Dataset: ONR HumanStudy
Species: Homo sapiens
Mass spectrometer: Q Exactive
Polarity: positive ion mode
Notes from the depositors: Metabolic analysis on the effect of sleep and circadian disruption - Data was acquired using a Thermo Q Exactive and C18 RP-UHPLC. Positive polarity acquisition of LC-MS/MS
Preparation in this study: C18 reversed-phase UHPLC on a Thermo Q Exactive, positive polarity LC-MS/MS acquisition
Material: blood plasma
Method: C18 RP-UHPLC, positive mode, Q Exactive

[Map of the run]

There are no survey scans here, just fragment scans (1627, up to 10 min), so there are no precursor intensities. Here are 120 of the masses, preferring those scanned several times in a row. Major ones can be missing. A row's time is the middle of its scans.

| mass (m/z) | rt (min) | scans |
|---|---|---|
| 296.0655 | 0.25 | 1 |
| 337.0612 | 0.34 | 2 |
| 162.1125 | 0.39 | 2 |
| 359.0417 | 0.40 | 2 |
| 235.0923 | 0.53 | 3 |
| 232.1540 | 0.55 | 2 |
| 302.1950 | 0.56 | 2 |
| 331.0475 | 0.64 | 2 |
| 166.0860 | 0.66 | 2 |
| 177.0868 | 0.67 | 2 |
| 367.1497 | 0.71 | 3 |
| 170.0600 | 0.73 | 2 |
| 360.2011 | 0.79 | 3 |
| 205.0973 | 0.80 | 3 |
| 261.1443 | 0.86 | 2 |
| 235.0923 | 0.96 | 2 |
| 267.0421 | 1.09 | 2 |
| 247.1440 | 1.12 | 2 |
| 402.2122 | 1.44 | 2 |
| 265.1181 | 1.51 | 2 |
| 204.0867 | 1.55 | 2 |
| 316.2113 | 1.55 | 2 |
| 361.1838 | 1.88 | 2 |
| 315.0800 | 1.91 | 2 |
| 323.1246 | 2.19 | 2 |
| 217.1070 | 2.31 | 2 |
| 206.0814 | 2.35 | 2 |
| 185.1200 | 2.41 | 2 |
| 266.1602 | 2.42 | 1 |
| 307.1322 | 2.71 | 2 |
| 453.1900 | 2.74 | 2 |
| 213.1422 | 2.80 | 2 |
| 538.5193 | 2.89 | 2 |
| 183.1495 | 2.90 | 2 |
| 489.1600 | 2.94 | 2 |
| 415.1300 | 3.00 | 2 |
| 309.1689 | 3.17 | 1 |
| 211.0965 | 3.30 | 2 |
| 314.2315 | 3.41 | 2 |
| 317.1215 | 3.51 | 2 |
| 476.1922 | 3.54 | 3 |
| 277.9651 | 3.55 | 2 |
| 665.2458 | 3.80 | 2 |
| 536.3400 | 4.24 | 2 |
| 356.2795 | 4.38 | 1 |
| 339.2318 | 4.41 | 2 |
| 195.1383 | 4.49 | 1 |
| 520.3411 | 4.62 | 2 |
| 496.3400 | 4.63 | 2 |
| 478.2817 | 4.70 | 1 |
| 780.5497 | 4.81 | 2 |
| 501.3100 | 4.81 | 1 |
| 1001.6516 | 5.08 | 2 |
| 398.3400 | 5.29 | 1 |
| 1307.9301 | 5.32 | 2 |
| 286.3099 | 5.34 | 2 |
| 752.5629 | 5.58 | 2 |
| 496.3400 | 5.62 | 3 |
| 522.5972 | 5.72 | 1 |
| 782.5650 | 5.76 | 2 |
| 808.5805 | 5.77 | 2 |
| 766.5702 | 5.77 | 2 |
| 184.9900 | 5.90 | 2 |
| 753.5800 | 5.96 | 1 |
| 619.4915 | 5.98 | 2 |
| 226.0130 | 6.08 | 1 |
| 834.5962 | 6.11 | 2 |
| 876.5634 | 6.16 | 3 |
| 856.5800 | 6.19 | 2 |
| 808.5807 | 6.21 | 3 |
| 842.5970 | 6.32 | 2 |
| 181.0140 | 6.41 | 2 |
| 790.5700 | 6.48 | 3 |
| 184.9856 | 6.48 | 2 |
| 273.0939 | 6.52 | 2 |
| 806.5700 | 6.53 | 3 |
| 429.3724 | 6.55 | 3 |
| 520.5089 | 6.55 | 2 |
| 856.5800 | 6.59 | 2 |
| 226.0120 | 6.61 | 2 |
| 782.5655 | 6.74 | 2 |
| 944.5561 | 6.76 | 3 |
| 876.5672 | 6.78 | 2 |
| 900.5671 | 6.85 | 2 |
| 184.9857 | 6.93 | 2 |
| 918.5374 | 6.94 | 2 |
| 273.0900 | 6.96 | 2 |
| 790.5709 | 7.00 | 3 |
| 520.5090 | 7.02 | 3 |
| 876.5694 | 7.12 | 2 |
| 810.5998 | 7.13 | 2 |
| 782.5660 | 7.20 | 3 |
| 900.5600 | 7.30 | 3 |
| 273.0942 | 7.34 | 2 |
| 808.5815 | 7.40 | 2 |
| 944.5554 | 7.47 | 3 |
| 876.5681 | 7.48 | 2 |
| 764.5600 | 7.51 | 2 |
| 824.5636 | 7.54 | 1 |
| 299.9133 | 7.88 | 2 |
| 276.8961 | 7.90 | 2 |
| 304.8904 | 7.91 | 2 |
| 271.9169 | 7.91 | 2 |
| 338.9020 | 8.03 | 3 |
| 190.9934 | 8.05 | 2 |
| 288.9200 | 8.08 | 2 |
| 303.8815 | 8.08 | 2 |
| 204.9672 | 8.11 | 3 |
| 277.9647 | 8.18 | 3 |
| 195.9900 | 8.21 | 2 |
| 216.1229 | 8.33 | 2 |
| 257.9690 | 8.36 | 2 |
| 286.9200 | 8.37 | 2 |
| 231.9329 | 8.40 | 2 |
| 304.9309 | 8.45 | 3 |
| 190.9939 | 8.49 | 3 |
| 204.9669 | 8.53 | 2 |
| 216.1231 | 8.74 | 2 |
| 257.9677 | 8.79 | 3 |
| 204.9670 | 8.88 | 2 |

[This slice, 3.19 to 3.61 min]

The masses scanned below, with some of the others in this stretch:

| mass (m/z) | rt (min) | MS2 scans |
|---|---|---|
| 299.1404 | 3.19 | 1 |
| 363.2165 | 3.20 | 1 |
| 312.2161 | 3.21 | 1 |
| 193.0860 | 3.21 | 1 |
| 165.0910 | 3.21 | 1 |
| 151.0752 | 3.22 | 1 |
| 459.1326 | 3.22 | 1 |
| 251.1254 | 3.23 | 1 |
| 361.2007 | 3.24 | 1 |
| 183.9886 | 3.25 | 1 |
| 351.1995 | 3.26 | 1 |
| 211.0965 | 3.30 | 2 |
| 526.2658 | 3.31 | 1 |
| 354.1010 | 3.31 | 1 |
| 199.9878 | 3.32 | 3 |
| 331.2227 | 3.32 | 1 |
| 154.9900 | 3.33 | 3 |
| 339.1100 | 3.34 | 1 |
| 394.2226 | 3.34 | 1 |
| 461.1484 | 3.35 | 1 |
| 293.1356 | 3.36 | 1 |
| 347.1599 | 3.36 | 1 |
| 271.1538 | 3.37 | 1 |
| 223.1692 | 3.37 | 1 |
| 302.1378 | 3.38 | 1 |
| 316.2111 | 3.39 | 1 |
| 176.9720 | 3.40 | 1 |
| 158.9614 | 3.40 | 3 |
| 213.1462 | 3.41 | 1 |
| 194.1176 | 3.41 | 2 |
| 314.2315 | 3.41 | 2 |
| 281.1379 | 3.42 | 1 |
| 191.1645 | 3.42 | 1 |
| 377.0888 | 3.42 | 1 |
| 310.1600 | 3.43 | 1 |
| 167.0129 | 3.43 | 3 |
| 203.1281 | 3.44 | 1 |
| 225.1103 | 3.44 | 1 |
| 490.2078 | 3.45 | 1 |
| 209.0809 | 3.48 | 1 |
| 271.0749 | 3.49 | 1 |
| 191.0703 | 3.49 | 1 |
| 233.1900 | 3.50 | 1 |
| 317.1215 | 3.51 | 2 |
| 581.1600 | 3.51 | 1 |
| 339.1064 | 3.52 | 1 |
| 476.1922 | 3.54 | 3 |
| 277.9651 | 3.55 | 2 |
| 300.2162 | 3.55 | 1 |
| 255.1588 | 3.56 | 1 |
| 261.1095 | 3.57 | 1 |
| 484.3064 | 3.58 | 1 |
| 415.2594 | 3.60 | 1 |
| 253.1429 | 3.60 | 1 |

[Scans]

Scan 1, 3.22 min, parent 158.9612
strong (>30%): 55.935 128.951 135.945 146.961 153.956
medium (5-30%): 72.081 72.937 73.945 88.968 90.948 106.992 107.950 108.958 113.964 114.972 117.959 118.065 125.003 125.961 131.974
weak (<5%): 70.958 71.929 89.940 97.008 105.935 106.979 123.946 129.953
Likely inorganic or metal-containing ion.

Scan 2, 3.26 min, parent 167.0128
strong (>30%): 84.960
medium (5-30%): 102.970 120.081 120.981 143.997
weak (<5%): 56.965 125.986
Likely inorganic or metal-containing ion.

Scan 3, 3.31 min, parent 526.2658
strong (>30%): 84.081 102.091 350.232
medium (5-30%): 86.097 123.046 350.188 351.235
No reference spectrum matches. Formula: undetermined. Mass differences fit C6H8O6 to 350.232. Small ions: 86.097 C5H12N+, 84.081 C5H10N+. Often a marker: 84.081 (lysine or pipecolate immonium); isomers are possible.

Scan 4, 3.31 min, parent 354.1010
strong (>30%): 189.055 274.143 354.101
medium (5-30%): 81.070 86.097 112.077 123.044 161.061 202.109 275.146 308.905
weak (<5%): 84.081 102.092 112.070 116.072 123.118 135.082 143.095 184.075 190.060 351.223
C16H20NO6S+; most likely C16H19NO6S as [M+H]+. No structure assigned.
Possible structures for C16H19NO6S [M+H]+ (probability):
- O=C(C=CC=Cc1ccc(O)c(OS(=O)(=O)O)c1)N1CCCCC1 (in silico): 0.08
- O=C(C=CC=Cc1ccc(OS(=O)(=O)O)c(O)c1)N1CCCCC1 (in silico): 0.07
- other: 0.85
Annotated peaks:
- m/z 81.070 C6H9+
- m/z 84.081 C5H10N+
- m/z 86.097 C5H12N+
- m/z 112.077 C6H10NO+
- m/z 123.044 C7H7O2+
- m/z 184.075 C12H10NO+
- m/z 189.055 C11H9O3+
- m/z 274.143 C16H20NO3+
- m/z 354.101 C16H20NO6S+ (precursor)

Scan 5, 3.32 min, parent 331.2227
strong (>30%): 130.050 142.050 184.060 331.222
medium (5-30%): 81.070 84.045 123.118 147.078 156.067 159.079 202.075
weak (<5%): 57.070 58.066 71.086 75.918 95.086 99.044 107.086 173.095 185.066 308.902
C16H31N2O5+; most likely C16H30N2O5 as [M+H]+. No structure assigned.

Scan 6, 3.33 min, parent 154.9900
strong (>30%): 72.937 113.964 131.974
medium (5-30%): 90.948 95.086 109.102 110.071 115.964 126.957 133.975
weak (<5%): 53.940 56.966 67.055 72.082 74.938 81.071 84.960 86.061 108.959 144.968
Likely inorganic or metal-containing ion.

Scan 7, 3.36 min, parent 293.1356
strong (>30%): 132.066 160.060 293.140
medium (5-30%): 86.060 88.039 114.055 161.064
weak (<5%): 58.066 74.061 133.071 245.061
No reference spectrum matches. Formula: undetermined. Small ions: 132.066 C5H10NO3+, 114.055 C5H8NO2+, 88.039 C3H6NO2+, 86.060 C4H8NO+.

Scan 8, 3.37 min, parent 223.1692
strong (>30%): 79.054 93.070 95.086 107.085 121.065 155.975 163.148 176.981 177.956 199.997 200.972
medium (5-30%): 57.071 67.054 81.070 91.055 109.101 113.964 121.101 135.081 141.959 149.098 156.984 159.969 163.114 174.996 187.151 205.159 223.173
Ion formula C14H23O2+; adduct and structure open.

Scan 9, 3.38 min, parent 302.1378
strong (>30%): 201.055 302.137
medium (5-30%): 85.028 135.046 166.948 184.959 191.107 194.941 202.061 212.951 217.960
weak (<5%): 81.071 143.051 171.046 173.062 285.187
Best ion formula, uncertain: C17H20NO4+. Class: Benzodioxoles.
Annotated peaks:
- m/z 85.028 C4H5O2+
- m/z 191.107 C12H15O2+
- m/z 201.055 C12H9O3+
- m/z 302.137 C17H20NO4+ (precursor)

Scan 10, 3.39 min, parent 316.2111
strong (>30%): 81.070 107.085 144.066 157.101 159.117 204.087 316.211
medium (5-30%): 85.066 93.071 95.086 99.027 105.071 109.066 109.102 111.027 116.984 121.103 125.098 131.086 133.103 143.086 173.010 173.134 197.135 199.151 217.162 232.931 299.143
Best ion formula, uncertain: C16H30NO5+.
Annotated peaks:
- m/z 81.070 C6H9+
- m/z 85.066 C5H9O+
- m/z 93.071 C7H9+
- m/z 95.086 C7H11+
- m/z 105.071 C8H9+
- m/z 107.085 C8H11+
- m/z 109.102 C8H13+
- m/z 131.086 C10H11+
- m/z 143.086 C11H11+
- m/z 157.101 C12H13+
- m/z 159.117 C12H15+
- m/z 204.087 C8H14NO5+
- m/z 316.211 C16H30NO5+ (precursor)

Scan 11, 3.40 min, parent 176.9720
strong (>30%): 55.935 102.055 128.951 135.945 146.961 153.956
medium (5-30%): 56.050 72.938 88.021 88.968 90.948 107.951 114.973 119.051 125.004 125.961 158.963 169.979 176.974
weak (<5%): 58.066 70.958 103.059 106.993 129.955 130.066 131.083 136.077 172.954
Likely inorganic or metal-containing ion.

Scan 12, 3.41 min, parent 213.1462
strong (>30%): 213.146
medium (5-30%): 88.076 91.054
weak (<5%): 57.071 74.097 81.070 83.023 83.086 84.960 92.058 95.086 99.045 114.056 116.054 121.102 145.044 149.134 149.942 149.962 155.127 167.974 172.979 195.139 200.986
Ion formula C10H22NaO3+; adduct and structure open. Another ion of the same compound would help confirm this.

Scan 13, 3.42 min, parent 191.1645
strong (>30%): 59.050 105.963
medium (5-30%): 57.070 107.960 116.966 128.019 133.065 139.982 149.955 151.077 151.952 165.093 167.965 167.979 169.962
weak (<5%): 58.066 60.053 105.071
Best ion formula, uncertain: C10H23O3+. Much of the strong signal is not assigned to this ion.

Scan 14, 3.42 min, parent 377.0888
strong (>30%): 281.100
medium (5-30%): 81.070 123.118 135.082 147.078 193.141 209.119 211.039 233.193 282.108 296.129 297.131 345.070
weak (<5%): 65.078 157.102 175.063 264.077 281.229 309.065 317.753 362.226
C14H18N4NaO5S+; most likely C14H18N4O5S as [M+Na]+. No structure assigned. Another ion of the same compound would help confirm this.
Annotated peaks:
- m/z 81.070 C6H9+
- m/z 147.078 C8H12NaO+
- m/z 157.102 C12H13+
- m/z 264.077 C10H15N3NaO2S+
- m/z 281.100 C13H14N4NaO2+
- m/z 282.108 C12H16N3O5+
- m/z 309.065 C12H13N4O4S+

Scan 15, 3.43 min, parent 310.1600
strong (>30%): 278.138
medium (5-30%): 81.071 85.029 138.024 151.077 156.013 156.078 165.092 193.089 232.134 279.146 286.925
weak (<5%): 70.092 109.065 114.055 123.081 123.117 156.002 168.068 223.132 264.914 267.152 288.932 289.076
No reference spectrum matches. Formula: undetermined. Small ions: 85.029 C4H5O2+, 81.071 C6H9+.

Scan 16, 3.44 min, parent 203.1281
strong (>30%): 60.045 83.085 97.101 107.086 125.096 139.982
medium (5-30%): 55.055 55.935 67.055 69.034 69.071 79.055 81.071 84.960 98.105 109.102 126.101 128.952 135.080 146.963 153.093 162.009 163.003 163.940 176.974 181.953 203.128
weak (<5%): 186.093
[M+H]+ of C10H18O4; a weak lead is Sebacic acid, O=C(O)CCCCCCCCC(=O)O or something close to it.
Annotated peaks:
- m/z 55.055 C4H7+
- m/z 67.055 C5H7+
- m/z 69.034 C4H5O+
- m/z 69.071 C5H9+
- m/z 79.055 C6H7+
- m/z 81.071 C6H9+
- m/z 83.085 C6H11+
- m/z 97.101 C7H13+
- m/z 107.086 C8H11+
- m/z 109.102 C8H13+
- m/z 125.096 C8H13O+
- m/z 135.080 C9H11O+
- m/z 203.128 C10H19O4+ (precursor)

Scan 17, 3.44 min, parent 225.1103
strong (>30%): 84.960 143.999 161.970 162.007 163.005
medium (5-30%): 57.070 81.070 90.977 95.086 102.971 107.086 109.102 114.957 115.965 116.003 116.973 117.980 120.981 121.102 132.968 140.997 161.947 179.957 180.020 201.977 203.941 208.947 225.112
Comes out with scan 16, and together they fit one molecule, C10H18O4, as [M+H]+ there and [M+Na]+ here. So this ion is probably C10H18NaO4+.

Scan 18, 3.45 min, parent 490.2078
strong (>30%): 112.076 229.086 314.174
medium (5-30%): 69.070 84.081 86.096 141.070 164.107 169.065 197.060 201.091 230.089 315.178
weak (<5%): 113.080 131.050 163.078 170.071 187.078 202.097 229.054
C25H32NO9+; most likely C25H31NO9 as [M+H]+. No structure assigned. Class: Organooxygen compounds.
Possible structures for C25H31NO9 [M+H]+ (probability):
- COc1cc(C=CC=CC=CC(=O)N2CCCCC2)ccc1OC1OC(C(=O)O)C(O)C(O)C1O (in silico): 0.15
- other: 0.85
Annotated peaks:
- m/z 69.070 C5H9+
- m/z 84.081 C5H10N+
- m/z 86.096 C5H12N+
- m/z 112.076 C6H10NO+
- m/z 141.070 C11H9+
- m/z 164.107 C10H14NO+
- m/z 169.065 C12H9O+
- m/z 197.060 C13H9O2+
- m/z 201.091 C13H13O2+
- m/z 229.086 C14H13O3+
- m/z 314.174 C19H24NO3+

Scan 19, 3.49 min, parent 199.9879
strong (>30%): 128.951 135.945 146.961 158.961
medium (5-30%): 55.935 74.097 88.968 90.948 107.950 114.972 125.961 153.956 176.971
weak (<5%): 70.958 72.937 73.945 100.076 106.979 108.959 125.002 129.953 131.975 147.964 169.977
Likely inorganic or metal-containing ion.

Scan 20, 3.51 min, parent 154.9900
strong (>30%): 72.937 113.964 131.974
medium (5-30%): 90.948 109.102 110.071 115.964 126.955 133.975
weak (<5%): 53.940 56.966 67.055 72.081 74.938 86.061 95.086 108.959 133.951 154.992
Likely inorganic or metal-containing ion. A better scan would help confirm this.

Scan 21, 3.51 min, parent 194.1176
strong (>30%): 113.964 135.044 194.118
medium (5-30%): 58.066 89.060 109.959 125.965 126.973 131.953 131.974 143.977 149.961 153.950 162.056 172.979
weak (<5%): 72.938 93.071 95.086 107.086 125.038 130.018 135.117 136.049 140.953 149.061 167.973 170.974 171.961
Best ion formula, uncertain: C11H16NO2+.

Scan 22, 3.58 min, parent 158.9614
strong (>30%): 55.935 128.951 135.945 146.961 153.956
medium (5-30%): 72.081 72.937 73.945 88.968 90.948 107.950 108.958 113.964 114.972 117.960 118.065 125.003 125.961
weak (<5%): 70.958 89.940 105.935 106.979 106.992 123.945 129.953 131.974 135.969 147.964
Likely salt cluster ion.

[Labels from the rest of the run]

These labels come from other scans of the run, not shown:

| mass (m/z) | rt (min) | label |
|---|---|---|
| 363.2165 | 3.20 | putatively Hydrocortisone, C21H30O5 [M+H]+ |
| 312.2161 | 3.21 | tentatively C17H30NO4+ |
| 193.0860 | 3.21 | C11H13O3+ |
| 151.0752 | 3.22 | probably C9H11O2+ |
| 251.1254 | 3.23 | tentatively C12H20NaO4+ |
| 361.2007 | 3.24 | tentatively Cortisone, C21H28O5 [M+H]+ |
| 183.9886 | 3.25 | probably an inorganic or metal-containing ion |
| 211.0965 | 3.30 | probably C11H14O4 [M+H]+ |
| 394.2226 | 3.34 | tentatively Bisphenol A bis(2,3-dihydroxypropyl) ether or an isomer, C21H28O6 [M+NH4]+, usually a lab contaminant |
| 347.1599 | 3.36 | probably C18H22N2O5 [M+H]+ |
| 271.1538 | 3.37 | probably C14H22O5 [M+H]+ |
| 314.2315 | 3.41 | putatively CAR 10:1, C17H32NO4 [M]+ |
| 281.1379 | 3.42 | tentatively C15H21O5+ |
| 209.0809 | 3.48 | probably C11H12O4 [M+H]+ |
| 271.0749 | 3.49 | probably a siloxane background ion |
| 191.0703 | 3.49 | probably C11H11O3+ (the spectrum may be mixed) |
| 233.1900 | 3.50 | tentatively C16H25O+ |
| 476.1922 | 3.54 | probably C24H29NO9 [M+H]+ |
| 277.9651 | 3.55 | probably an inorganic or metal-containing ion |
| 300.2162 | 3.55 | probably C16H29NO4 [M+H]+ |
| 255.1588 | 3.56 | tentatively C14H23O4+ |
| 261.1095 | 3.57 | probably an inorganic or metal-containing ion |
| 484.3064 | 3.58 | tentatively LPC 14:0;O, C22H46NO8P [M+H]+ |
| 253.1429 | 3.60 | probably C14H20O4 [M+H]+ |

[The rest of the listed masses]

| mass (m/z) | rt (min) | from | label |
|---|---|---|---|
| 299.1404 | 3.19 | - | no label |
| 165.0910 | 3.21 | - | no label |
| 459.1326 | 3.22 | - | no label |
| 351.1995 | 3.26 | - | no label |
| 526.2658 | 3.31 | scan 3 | no label |
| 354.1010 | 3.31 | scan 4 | probably C16H19NO6S [M+H]+ |
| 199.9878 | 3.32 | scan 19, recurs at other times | probably an inorganic or metal-containing ion (perhaps background, or a peak's tail) |
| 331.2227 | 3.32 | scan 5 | probably C16H30N2O5 [M+H]+ |
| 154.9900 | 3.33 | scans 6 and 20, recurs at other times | probably an inorganic or metal-containing ion (perhaps background, or a peak's tail) |
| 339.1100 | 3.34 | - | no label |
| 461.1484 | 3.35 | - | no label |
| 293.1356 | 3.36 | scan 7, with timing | probably [M+Na]+ of the molecule that gives 271.1538 (C14H22O5) |
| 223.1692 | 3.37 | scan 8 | probably C14H23O2+ |
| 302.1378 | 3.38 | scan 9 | tentatively C17H20NO4+ |
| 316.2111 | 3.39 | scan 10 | tentatively C16H30NO5+ |
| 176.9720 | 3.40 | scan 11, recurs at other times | probably an inorganic or metal-containing ion (perhaps background, or a peak's tail) |
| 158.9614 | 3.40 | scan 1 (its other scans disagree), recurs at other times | probably an inorganic or metal-containing ion (perhaps background, or a peak's tail) |
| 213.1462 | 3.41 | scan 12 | probably C10H22NaO3+ |
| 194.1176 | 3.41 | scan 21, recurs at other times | tentatively C11H16NO2+ (perhaps background, or a peak's tail) |
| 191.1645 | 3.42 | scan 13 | tentatively C10H23O3+ (the spectrum may be mixed) |
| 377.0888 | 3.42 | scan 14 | probably C14H18N4O5S [M+Na]+ |
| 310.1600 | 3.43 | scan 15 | no label |
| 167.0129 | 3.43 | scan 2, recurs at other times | probably an inorganic or metal-containing ion (perhaps background, or a peak's tail) |
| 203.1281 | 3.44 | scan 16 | tentatively Sebacic acid or an isomer, C10H18O4 [M+H]+ |
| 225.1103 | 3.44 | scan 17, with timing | probably [M+Na]+ of the molecule that gives 203.1281 (tentatively Sebacic acid or an isomer) |
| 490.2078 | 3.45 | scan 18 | probably C25H31NO9 [M+H]+ |
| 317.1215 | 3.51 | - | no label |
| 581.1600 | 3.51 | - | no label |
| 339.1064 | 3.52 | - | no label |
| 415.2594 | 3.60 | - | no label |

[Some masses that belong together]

- At 3.37 min, 2 masses probably come from one molecule, C14H22O5: 271.1538 [M+H]+ and 293.1356 [M+Na]+.
- At 3.44 min, 2 masses probably come from one molecule, tentatively Sebacic acid or an isomer (C10H18O4): 203.1281 [M+H]+ and 225.1103 [M+Na]+.